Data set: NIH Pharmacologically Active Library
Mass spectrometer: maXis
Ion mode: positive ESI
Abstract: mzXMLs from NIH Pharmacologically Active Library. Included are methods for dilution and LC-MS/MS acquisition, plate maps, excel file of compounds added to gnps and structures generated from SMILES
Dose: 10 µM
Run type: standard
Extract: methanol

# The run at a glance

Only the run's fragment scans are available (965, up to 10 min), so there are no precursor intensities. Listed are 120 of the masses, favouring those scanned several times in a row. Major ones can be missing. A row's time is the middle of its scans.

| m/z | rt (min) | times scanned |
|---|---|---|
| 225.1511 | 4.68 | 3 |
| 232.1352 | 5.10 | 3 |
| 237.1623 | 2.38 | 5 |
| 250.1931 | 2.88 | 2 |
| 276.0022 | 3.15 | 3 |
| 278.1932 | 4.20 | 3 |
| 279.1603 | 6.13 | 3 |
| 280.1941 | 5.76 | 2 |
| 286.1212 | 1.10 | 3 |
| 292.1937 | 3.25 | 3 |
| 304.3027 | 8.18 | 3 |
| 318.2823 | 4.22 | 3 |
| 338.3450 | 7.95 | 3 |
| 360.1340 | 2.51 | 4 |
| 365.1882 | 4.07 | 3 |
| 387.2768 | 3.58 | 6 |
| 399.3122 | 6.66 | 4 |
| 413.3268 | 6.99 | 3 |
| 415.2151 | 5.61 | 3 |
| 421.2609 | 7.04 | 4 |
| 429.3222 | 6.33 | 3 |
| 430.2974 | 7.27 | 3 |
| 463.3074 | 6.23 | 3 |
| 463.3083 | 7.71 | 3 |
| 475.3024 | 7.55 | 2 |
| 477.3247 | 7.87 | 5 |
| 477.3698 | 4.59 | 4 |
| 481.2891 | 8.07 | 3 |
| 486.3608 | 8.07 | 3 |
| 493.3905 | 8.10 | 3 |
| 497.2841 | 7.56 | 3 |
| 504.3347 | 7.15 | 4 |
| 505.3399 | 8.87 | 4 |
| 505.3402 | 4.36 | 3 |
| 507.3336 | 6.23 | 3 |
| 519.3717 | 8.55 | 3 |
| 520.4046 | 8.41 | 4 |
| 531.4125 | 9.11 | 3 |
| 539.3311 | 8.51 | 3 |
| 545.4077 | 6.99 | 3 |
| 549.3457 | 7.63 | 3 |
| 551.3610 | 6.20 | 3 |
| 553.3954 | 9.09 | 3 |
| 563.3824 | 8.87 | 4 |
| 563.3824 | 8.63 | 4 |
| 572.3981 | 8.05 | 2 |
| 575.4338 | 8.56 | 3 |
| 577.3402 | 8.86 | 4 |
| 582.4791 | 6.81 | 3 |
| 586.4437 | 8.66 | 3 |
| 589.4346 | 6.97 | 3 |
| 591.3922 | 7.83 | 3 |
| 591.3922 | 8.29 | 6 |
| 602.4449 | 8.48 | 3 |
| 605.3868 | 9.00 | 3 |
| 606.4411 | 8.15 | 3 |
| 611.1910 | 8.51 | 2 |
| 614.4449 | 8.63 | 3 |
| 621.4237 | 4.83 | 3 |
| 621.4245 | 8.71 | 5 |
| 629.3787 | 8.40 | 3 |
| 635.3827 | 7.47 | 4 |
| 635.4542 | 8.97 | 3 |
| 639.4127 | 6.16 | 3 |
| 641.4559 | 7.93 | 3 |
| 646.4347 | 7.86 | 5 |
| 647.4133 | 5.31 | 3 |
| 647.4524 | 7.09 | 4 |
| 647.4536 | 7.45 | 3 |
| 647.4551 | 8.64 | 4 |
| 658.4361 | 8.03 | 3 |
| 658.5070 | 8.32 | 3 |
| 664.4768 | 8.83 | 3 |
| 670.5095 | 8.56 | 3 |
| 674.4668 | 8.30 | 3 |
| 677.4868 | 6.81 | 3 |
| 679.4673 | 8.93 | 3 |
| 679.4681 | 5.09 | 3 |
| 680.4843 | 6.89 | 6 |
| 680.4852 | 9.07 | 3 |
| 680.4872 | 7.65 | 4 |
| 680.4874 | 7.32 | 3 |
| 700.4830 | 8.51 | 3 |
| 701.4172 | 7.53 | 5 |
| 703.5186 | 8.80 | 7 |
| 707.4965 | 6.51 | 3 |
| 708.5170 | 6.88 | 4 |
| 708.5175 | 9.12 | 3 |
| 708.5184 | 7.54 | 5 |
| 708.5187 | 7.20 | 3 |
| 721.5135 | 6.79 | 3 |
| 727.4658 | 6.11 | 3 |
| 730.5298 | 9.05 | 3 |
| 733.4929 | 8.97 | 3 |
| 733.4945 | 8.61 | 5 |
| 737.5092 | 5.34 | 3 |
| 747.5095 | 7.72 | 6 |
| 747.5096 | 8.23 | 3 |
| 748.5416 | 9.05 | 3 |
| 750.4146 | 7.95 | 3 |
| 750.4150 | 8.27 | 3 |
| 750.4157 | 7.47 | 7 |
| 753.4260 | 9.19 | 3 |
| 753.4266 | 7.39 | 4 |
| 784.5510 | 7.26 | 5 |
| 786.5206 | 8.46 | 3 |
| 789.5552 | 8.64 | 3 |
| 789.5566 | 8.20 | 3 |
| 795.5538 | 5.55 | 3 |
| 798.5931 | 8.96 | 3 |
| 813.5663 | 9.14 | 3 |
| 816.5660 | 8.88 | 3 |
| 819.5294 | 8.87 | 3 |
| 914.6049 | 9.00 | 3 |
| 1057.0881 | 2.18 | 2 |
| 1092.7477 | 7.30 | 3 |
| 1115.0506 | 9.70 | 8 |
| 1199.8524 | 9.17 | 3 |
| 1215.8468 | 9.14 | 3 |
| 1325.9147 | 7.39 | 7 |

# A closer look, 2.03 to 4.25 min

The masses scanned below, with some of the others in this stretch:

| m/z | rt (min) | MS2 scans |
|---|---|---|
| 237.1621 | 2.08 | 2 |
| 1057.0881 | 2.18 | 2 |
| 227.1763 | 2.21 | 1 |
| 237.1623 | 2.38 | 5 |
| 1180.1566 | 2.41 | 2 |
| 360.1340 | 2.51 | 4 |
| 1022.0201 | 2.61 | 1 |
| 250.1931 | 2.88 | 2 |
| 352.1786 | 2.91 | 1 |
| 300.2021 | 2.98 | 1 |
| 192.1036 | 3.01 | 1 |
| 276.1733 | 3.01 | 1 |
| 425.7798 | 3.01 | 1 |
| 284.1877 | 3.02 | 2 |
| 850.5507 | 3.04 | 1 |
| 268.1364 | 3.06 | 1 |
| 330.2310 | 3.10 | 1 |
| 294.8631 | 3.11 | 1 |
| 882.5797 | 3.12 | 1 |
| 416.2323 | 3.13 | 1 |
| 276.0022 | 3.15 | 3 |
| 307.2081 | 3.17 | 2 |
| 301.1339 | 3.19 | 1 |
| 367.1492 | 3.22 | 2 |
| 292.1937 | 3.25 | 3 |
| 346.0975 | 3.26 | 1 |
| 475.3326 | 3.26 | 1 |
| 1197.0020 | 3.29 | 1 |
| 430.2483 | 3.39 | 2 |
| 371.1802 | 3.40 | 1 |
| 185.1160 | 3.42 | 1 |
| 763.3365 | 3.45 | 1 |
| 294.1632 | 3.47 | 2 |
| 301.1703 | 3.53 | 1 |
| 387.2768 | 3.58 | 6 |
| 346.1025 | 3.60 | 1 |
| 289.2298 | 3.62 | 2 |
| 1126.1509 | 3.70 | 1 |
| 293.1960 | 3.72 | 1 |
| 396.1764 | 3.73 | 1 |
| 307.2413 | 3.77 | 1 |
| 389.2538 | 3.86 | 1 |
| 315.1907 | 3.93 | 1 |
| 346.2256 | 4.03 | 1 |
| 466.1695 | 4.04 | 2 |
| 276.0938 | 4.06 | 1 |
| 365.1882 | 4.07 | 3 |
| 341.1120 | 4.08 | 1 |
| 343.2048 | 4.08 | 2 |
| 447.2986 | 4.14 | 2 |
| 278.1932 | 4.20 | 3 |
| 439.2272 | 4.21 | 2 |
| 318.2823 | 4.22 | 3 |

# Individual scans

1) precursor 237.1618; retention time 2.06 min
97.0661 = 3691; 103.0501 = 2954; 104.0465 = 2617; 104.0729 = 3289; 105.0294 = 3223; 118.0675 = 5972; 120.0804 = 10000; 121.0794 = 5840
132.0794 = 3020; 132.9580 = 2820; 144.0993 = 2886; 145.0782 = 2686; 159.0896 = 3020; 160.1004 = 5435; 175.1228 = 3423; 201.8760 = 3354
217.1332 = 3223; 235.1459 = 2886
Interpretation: [M+H]+ of C13H20N2O2; best candidate, uncertain: Levodropropizine, OCC(O)CN1CCN(c2ccccc2)CC1.

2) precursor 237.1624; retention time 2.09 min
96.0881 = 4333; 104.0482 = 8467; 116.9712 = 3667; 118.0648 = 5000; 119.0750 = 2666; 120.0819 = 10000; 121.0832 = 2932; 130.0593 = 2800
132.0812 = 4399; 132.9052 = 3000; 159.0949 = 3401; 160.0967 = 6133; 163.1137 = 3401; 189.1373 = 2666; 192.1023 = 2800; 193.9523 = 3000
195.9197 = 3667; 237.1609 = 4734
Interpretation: [M+H]+ of C13H20N2O2; a weak lead is Levodropropizine, OCC(O)CN1CCN(c2ccccc2)CC1 or something close to it. Much of the strong signal is not assigned to this ion.

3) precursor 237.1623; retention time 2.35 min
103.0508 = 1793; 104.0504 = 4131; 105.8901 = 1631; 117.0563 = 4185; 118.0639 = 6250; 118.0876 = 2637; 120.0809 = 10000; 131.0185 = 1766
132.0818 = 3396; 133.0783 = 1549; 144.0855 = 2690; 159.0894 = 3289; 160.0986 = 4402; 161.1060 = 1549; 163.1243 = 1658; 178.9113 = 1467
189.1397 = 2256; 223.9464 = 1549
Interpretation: [M+H]+ of C13H20N2O2; best candidate, uncertain: Levodropropizine, OCC(O)CN1CCN(c2ccccc2)CC1. Estimated probability 0.61.
Peak assignments: 103.0508 C3H7N2O2+; 104.0504 C7H6N+; 118.0639 C8H8N+; 118.0876 C5H12NO2+; 120.0809 C8H10N+; 132.0818 C9H10N+; 159.0894 C10H11N2+; 161.1060 C10H13N2+; 163.1243 C10H15N2+; 189.1397 C12H17N2+
Possible structures for C13H20N2O2 [M+H]+ (probability): Levodropropizine, OCC(O)CN1CCN(c2ccccc2)CC1: 0.61; other: 0.39

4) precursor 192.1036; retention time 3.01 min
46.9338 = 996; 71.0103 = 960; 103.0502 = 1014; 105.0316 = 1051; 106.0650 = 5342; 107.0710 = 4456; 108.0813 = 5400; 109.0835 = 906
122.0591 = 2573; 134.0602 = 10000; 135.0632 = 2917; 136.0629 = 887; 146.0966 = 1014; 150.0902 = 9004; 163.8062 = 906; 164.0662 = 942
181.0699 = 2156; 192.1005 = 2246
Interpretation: Best ion formula, uncertain: C11H14NO2+. This scan alone may not settle the call. Estimated probability 0.69.
Peak assignments: 105.0316 C7H5O+; 106.0650 C7H8N+; 108.0813 C7H10N+; 122.0591 C7H8NO+; 134.0602 C8H8NO+; 146.0966 C10H12N+; 150.0902 C9H12NO+; 192.1005 C11H14NO2+ precursor

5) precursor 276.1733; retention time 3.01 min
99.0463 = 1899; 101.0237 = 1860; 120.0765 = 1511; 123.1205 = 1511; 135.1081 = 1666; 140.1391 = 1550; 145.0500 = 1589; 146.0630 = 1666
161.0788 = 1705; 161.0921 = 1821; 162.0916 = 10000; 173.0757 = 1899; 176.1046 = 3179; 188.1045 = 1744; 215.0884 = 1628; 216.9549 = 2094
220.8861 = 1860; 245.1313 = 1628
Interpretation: [M+H]+ of C15H21N3O2; best candidate, uncertain: Physostigmine, CNC(=O)Oc1ccc2c(c1)C1(C)CCN(C)C1N2C. Much of the strong signal is not assigned to this ion.

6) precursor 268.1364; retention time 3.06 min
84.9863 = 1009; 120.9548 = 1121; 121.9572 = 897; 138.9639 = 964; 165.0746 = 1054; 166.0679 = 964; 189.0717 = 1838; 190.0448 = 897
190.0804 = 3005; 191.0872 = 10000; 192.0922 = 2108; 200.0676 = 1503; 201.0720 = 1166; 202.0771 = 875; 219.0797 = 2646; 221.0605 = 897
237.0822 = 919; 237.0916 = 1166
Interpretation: [M+H]+ of C17H17NO2; a weak lead is apomorphine, CN1CCc2cccc3c2C1Cc1ccc(O)c(O)c1-3 or something close to it. Estimated probability 0.69.
Peak assignments: 191.0872 C15H11+; 200.0676 C12H10NO2+; 219.0797 C16H11O+; 237.0916 C16H13O2+
Possible structures for C17H17NO2 [M+H]+ (probability): apomorphine, CN1CCc2cccc3c2C1Cc1ccc(O)c(O)c1-3: 0.34; CN1CCc2ccc(O)c3c2C1Cc1ccc(O)cc1-3: 0.07; CN1CCc2cc(O)c(O)c3c2C1Cc1ccccc1-3: 0.05; CN1CCc2cccc3c2C1Cc1cc(O)c(O)cc1-3: 0.05; CN1CCc2ccc(O)c3c2C1Cc1c(O)cccc1-3: 0.04; other: 0.45

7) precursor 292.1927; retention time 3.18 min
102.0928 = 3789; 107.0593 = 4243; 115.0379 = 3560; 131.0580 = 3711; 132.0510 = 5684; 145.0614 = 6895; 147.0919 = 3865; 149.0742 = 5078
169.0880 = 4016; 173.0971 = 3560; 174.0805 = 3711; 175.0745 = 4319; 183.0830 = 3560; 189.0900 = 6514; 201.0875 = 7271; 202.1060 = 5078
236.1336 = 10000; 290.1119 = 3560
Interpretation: Best ion formula, uncertain: C17H26NO3+. This scan alone may not settle the call. Much of the strong signal is not assigned to this ion.

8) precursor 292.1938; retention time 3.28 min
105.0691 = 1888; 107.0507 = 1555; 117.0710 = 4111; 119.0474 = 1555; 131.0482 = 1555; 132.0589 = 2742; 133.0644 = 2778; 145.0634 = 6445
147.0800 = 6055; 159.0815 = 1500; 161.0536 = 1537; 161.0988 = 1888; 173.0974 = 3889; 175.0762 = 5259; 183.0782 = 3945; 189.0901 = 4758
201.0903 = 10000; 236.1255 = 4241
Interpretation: Best ion formula, uncertain: C17H26NO3+. This scan alone may not settle the call. Estimated probability 0.88.
Peak assignments: 105.0691 C8H9+; 107.0507 C7H7O+; 117.0710 C9H9+; 119.0474 C8H7O+; 131.0482 C9H7O+; 133.0644 C9H9O+; 145.0634 C10H9O+; 147.0800 C10H11O+; 159.0815 C11H11O+; 173.0974 C12H13O+; 175.0762 C11H11O2+; 189.0901 C12H13O2+; 236.1255 C13H18NO3+

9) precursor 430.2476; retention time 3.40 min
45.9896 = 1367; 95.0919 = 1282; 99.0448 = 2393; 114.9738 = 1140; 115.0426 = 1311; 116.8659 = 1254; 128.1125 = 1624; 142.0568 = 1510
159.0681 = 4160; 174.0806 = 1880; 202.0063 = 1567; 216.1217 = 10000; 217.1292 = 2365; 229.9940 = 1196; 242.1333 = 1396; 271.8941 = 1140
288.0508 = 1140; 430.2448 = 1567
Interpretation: Likely COC(=O)CCC(=O)OCCN1C(C)(C)CC(OC(=O)CCC(=O)OC)CC1(C)C (C21H35NO8, [M+H]+). This scan alone may not settle the call. Estimated probability 0.70.
Peak assignments: 99.0448 C5H7O2+; 216.1217 C10H18NO4+; 430.2448 C21H36NO8+ precursor
Possible structures for C21H35NO8 [M+H]+ (probability): COC(=O)CCC(=O)OCCN1C(C)(C)CC(OC(=O)CCC(=O)OC)CC1(C)C: 0.70; other: 0.30

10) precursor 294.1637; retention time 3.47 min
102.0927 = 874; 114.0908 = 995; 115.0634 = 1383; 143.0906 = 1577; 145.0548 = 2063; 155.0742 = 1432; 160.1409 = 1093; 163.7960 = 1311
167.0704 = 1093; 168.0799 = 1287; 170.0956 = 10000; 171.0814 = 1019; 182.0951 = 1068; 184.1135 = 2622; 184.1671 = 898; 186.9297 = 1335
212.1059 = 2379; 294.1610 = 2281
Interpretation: [M+H]+ of C18H19N3O; best candidate, uncertain: ondansetron, Cc1nccn1CC1CCc2c(c3ccccc3n2C)C1=O. Estimated probability 0.61. Class: Indoles and derivatives.
Peak assignments: 102.0927 C5H12NO+; 114.0908 C6H12NO+; 168.0799 C12H10N+; 170.0956 C12H12N+; 171.0814 C12H11O+; 182.0951 C13H12N+; 184.1135 C13H14N+; 212.1059 C14H14NO+; 294.1610 C18H20N3O+ precursor
Possible structures (probability): ondansetron, Cc1nccn1CC1CCc2c(c3ccccc3n2C)C1=O as [M+H]+: 0.61; Cn1c2c(c3ccccc31)C(=O)C(C[N+]1(C)C=CN=C1)CC2 as [M]+: 0.04; Cc1cn(CC2CCc3c(c4ccccc4n3C)C2=O)cn1 as [M+H]+: 0.04; Cc1nccn1CC1CCCc2[nH]c3ccccc3c2C1=O as [M+H]+: 0.03; other: 0.28

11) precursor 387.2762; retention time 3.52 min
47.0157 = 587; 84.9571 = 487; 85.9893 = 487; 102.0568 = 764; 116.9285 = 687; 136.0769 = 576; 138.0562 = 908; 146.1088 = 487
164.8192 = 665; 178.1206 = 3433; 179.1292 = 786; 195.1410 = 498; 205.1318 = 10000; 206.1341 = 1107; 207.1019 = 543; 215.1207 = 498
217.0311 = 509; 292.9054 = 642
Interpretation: Best ion formula, uncertain: C20H36N4NaO2+. This scan alone may not settle the call. Estimated probability 0.74.
Peak assignments: 136.0769 C8H10NO+; 138.0562 C7H8NO2+; 179.1292 C9H15N4+

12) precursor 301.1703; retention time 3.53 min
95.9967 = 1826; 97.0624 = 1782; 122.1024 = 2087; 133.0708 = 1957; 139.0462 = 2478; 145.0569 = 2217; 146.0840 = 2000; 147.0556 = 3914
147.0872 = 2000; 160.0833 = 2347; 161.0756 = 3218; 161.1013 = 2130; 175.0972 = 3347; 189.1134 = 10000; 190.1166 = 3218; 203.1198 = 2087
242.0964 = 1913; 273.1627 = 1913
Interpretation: Best ion formula, uncertain: C19H22N2Na+. This ion alone may not settle the call. Much of the strong signal is not assigned to this ion.

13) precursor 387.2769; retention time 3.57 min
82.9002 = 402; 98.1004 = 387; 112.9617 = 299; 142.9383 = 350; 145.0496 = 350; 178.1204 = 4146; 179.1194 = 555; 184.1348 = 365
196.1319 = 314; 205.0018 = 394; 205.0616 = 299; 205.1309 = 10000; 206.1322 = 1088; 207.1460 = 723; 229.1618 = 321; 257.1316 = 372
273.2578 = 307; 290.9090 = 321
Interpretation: Best ion formula, uncertain: C20H36N4NaO2+. This scan alone may not settle the call. Estimated probability 0.79.
Peak assignments: 179.1194 C10H15N2O+; 207.1460 C10H20N2NaO+

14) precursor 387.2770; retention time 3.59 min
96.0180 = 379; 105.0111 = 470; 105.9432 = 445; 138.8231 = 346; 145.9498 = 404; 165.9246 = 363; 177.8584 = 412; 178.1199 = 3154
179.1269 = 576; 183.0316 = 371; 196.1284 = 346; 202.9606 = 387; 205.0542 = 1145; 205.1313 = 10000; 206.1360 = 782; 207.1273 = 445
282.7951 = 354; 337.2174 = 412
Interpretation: Best ion formula, uncertain: C20H36N4NaO2+. This scan alone may not settle the call. Estimated probability 0.73.
Peak assignments: 178.1199 C9H17NNaO+

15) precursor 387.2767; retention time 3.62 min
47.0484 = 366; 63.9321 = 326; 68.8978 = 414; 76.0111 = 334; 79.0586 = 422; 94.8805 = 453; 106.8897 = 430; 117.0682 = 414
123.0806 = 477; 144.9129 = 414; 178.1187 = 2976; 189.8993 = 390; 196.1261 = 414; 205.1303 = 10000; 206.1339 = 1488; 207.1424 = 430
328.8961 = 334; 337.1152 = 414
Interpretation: Best ion formula, uncertain: C20H36N4NaO2+. This scan alone may not settle the call. Estimated probability 0.74.
Peak assignments: 123.0806 C8H11O+; 178.1187 C9H17NNaO+; 205.1303 C10H18N2NaO+

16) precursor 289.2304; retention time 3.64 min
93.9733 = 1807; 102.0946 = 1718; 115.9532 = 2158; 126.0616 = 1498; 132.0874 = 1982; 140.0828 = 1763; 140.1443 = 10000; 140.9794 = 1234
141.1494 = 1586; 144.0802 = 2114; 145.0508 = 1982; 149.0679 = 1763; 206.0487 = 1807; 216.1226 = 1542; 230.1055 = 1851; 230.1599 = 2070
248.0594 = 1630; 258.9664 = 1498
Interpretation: Best ion formula, uncertain: C18H29N2O+. This scan alone may not settle the call. Much of the strong signal is not assigned to this ion.

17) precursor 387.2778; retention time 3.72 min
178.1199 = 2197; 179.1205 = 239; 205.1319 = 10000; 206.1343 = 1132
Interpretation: Composition C20H36N4NaO2+; not identified further. This scan alone may not settle the call. Estimated probability 0.91.
Peak assignments: 178.1199 C9H17NNaO+

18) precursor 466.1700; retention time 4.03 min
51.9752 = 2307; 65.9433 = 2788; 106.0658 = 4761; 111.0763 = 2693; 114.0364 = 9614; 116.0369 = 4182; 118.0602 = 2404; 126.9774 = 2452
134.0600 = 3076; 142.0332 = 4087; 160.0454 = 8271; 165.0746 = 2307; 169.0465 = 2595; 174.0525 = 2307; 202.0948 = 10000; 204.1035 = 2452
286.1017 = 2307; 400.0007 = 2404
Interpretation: [M+H]+ of C21H27N3O7S; a weak lead is bacampicillin, CCOC(=O)OC(C)OC(=O)C1N2C(=O)C(NC(=O)C(N)c3ccccc3)C2SC1(C)C or something close to it. Estimated probability 0.55.
Peak assignments: 106.0658 C7H8N+; 114.0364 C5H8NS+; 118.0602 C3H8N3O2+; 134.0600 C8H8NO+; 169.0465 C3H9N2O6+
Possible structures for C21H27N3O7S [M+H]+ (probability): bacampicillin, CCOC(=O)OC(C)OC(=O)C1N2C(=O)C(NC(=O)C(N)c3ccccc3)C2SC1(C)C: 0.25; other: 0.75

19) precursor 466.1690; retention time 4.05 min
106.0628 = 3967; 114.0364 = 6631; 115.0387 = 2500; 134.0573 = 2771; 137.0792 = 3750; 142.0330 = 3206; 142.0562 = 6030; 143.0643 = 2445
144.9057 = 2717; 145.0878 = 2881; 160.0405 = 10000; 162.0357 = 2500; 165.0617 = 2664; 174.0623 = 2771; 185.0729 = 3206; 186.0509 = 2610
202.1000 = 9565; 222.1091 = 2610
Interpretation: [M+H]+ of C21H27N3O7S; a weak lead is bacampicillin, CCOC(=O)OC(C)OC(=O)C1N2C(=O)C(NC(=O)C(N)c3ccccc3)C2SC1(C)C or something close to it. Estimated probability 0.55.
Peak assignments: 114.0364 C5H8NS+; 143.0643 C6H11N2S+; 162.0357 C9H8NS+; 185.0729 C8H13N2OS+; 186.0509 C6H8N3O4+; 202.1000 C8H16N3OS+; 222.1091 C7H16N3O5+
Possible structures for C21H27N3O7S [M+H]+ (probability): bacampicillin, CCOC(=O)OC(C)OC(=O)C1N2C(=O)C(NC(=O)C(N)c3ccccc3)C2SC1(C)C: 0.34; other: 0.66

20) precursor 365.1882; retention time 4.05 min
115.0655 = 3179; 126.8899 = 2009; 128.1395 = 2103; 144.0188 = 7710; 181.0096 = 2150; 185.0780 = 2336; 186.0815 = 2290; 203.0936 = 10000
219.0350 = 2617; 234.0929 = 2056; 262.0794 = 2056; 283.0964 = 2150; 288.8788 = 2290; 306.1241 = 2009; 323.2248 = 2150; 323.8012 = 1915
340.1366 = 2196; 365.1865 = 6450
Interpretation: Best ion formula, uncertain: C12H32N4NaO3P2+. This ion alone may not settle the call.

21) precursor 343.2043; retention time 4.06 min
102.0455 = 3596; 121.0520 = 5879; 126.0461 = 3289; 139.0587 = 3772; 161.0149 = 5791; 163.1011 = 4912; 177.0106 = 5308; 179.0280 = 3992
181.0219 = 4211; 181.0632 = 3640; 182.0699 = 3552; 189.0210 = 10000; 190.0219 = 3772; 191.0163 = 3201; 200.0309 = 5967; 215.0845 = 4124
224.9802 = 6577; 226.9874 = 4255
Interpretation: Best ion formula, uncertain: C12H33N4O3P2+. This scan alone may not settle the call. Much of the strong signal is not assigned to this ion.

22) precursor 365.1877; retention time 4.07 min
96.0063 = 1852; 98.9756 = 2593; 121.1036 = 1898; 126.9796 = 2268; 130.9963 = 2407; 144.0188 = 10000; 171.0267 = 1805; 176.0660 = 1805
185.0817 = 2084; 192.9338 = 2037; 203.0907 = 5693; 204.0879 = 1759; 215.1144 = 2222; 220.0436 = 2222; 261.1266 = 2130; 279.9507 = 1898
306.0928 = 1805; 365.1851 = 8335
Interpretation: Best ion formula, uncertain: C12H32N4NaO3P2+. This ion alone may not settle the call.

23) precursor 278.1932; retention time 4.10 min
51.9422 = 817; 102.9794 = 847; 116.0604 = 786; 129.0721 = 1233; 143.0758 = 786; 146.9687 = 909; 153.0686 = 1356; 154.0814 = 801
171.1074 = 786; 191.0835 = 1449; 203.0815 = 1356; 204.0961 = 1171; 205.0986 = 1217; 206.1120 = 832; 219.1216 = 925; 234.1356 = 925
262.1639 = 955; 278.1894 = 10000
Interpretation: Composition C20H24N+; not identified further. This scan alone may not settle the call.

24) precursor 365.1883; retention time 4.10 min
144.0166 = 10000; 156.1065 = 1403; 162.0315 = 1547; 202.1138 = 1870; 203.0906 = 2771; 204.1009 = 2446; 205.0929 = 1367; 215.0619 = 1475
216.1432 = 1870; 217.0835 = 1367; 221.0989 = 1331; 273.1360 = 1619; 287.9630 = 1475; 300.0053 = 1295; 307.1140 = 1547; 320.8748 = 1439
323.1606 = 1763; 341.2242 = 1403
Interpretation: Best ion formula, uncertain: C12H32N4NaO3P2+. This ion alone may not settle the call.

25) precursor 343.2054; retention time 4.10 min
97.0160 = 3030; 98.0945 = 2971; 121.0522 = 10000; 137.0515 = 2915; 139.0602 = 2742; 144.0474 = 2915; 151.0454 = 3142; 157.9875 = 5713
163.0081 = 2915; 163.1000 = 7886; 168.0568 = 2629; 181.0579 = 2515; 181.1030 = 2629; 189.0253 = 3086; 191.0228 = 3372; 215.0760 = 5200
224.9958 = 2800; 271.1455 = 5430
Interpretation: Best ion formula, uncertain: C12H33N4O3P2+.

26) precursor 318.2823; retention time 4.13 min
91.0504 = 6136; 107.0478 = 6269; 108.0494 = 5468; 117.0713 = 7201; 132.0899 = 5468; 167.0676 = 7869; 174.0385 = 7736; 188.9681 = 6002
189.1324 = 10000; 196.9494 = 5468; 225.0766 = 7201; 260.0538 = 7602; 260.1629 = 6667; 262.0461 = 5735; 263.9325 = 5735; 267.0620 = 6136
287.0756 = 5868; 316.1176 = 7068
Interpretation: Best ion formula, uncertain: C21H36NO+. This scan alone may not settle the call. Much of the strong signal is not assigned to this ion.

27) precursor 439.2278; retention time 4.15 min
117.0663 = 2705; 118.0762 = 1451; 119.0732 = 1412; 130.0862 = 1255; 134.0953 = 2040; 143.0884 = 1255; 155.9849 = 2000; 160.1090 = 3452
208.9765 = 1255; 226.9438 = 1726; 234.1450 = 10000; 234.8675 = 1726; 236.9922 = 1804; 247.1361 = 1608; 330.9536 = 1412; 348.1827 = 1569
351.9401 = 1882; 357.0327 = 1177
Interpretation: [M+H]+ of C25H30N2O5; a weak lead is quinapril, CCOC(=O)C(CCc1ccccc1)NC(C)C(=O)N1Cc2ccccc2CC1C(=O)O or something close to it. Estimated probability 0.63.
Peak assignments: 117.0663 C4H9N2O2+; 130.0862 C6H12NO2+; 134.0953 C9H12N+
Possible structures for C25H30N2O5 [M+H]+ (probability): quinapril, CCOC(=O)C(CCc1ccccc1)NC(C)C(=O)N1Cc2ccccc2CC1C(=O)O: 0.43; other: 0.57

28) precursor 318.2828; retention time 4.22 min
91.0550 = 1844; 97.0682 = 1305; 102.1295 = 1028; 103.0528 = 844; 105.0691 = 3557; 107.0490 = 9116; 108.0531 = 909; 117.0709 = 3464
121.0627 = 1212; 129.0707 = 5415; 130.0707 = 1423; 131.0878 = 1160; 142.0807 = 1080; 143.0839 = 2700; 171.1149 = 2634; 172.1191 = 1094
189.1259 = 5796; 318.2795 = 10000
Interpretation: Best ion formula, uncertain: C21H36NO+. Estimated probability 0.80.
Peak assignments: 91.0550 C7H7+; 103.0528 C8H7+; 105.0691 C8H9+; 107.0490 C7H7O+; 117.0709 C9H9+; 121.0627 C8H9O+; 129.0707 C10H9+; 143.0839 C11H11+; 171.1149 C13H15+; 189.1259 C13H17O+; 318.2795 C21H36NO+ precursor

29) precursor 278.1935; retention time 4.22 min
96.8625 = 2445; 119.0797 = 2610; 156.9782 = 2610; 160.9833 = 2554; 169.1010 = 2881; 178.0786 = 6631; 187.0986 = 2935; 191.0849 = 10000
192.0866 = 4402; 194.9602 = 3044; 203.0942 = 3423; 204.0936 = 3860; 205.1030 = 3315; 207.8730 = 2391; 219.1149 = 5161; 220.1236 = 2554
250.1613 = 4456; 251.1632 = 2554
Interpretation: Best ion formula, uncertain: C20H24N+. Much of the strong signal is not assigned to this ion.

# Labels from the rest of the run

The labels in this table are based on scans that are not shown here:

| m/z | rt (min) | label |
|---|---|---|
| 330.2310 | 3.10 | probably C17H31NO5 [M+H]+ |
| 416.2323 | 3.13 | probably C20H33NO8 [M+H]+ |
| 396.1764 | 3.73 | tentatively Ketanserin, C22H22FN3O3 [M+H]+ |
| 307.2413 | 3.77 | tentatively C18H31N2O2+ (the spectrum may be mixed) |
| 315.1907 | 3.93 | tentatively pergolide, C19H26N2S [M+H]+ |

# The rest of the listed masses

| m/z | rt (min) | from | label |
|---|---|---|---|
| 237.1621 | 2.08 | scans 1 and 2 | tentatively Levodropropizine, C13H20N2O2 [M+H]+ |
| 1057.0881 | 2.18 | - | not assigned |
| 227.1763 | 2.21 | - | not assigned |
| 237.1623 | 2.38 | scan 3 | tentatively Levodropropizine, C13H20N2O2 [M+H]+ |
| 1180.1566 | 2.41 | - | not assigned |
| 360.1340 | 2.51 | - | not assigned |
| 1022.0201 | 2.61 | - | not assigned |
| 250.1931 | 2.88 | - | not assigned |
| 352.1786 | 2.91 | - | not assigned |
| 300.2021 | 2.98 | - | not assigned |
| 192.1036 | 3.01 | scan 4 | tentatively C11H14NO2+ |
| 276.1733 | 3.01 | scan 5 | tentatively Physostigmine, C15H21N3O2 [M+H]+ (the spectrum may be mixed) |
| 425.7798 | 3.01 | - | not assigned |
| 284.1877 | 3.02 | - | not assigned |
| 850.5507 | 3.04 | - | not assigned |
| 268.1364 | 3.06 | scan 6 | tentatively apomorphine or an isomer, C17H17NO2 [M+H]+ |
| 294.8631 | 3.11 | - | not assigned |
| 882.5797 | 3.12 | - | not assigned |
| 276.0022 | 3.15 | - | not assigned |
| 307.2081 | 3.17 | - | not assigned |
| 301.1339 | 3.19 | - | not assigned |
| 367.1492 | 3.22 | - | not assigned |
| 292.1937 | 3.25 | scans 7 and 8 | tentatively C17H26NO3+ (the spectrum may be mixed) |
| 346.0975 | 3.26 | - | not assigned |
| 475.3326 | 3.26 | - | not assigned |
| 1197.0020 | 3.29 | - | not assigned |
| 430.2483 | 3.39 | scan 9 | likely COC(=O)CCC(=O)OCCN1C(C)(C)CC(OC(=O)CCC(=O)OC)CC1(C)C, C21H35NO8 [M+H]+, usually a lab contaminant |
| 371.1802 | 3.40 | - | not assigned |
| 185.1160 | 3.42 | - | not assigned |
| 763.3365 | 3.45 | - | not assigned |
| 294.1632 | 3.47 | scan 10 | tentatively ondansetron, C18H19N3O [M+H]+ |
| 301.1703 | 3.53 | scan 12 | tentatively C19H22N2Na+ (the spectrum may be mixed) |
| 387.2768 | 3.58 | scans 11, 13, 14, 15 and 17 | tentatively C20H36N4NaO2+ |
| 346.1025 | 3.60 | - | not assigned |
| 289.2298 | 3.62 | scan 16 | tentatively C18H29N2O+ (the spectrum may be mixed) |
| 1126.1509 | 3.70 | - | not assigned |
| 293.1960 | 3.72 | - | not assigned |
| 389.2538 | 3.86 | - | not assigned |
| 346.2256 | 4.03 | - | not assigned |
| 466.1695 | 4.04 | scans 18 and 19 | tentatively bacampicillin or an isomer, C21H27N3O7S [M+H]+ |
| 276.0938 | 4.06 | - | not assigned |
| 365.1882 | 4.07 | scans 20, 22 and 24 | tentatively C12H32N4NaO3P2+ |
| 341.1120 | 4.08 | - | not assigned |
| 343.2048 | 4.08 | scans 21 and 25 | tentatively C12H33N4O3P2+ (the spectrum may be mixed) |
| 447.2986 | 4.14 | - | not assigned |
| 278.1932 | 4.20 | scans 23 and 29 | probably C20H24N+ |
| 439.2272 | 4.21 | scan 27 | tentatively quinapril or an isomer, C25H30N2O5 [M+H]+ |
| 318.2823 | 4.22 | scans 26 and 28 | tentatively C21H36NO+ (the spectrum may be mixed) |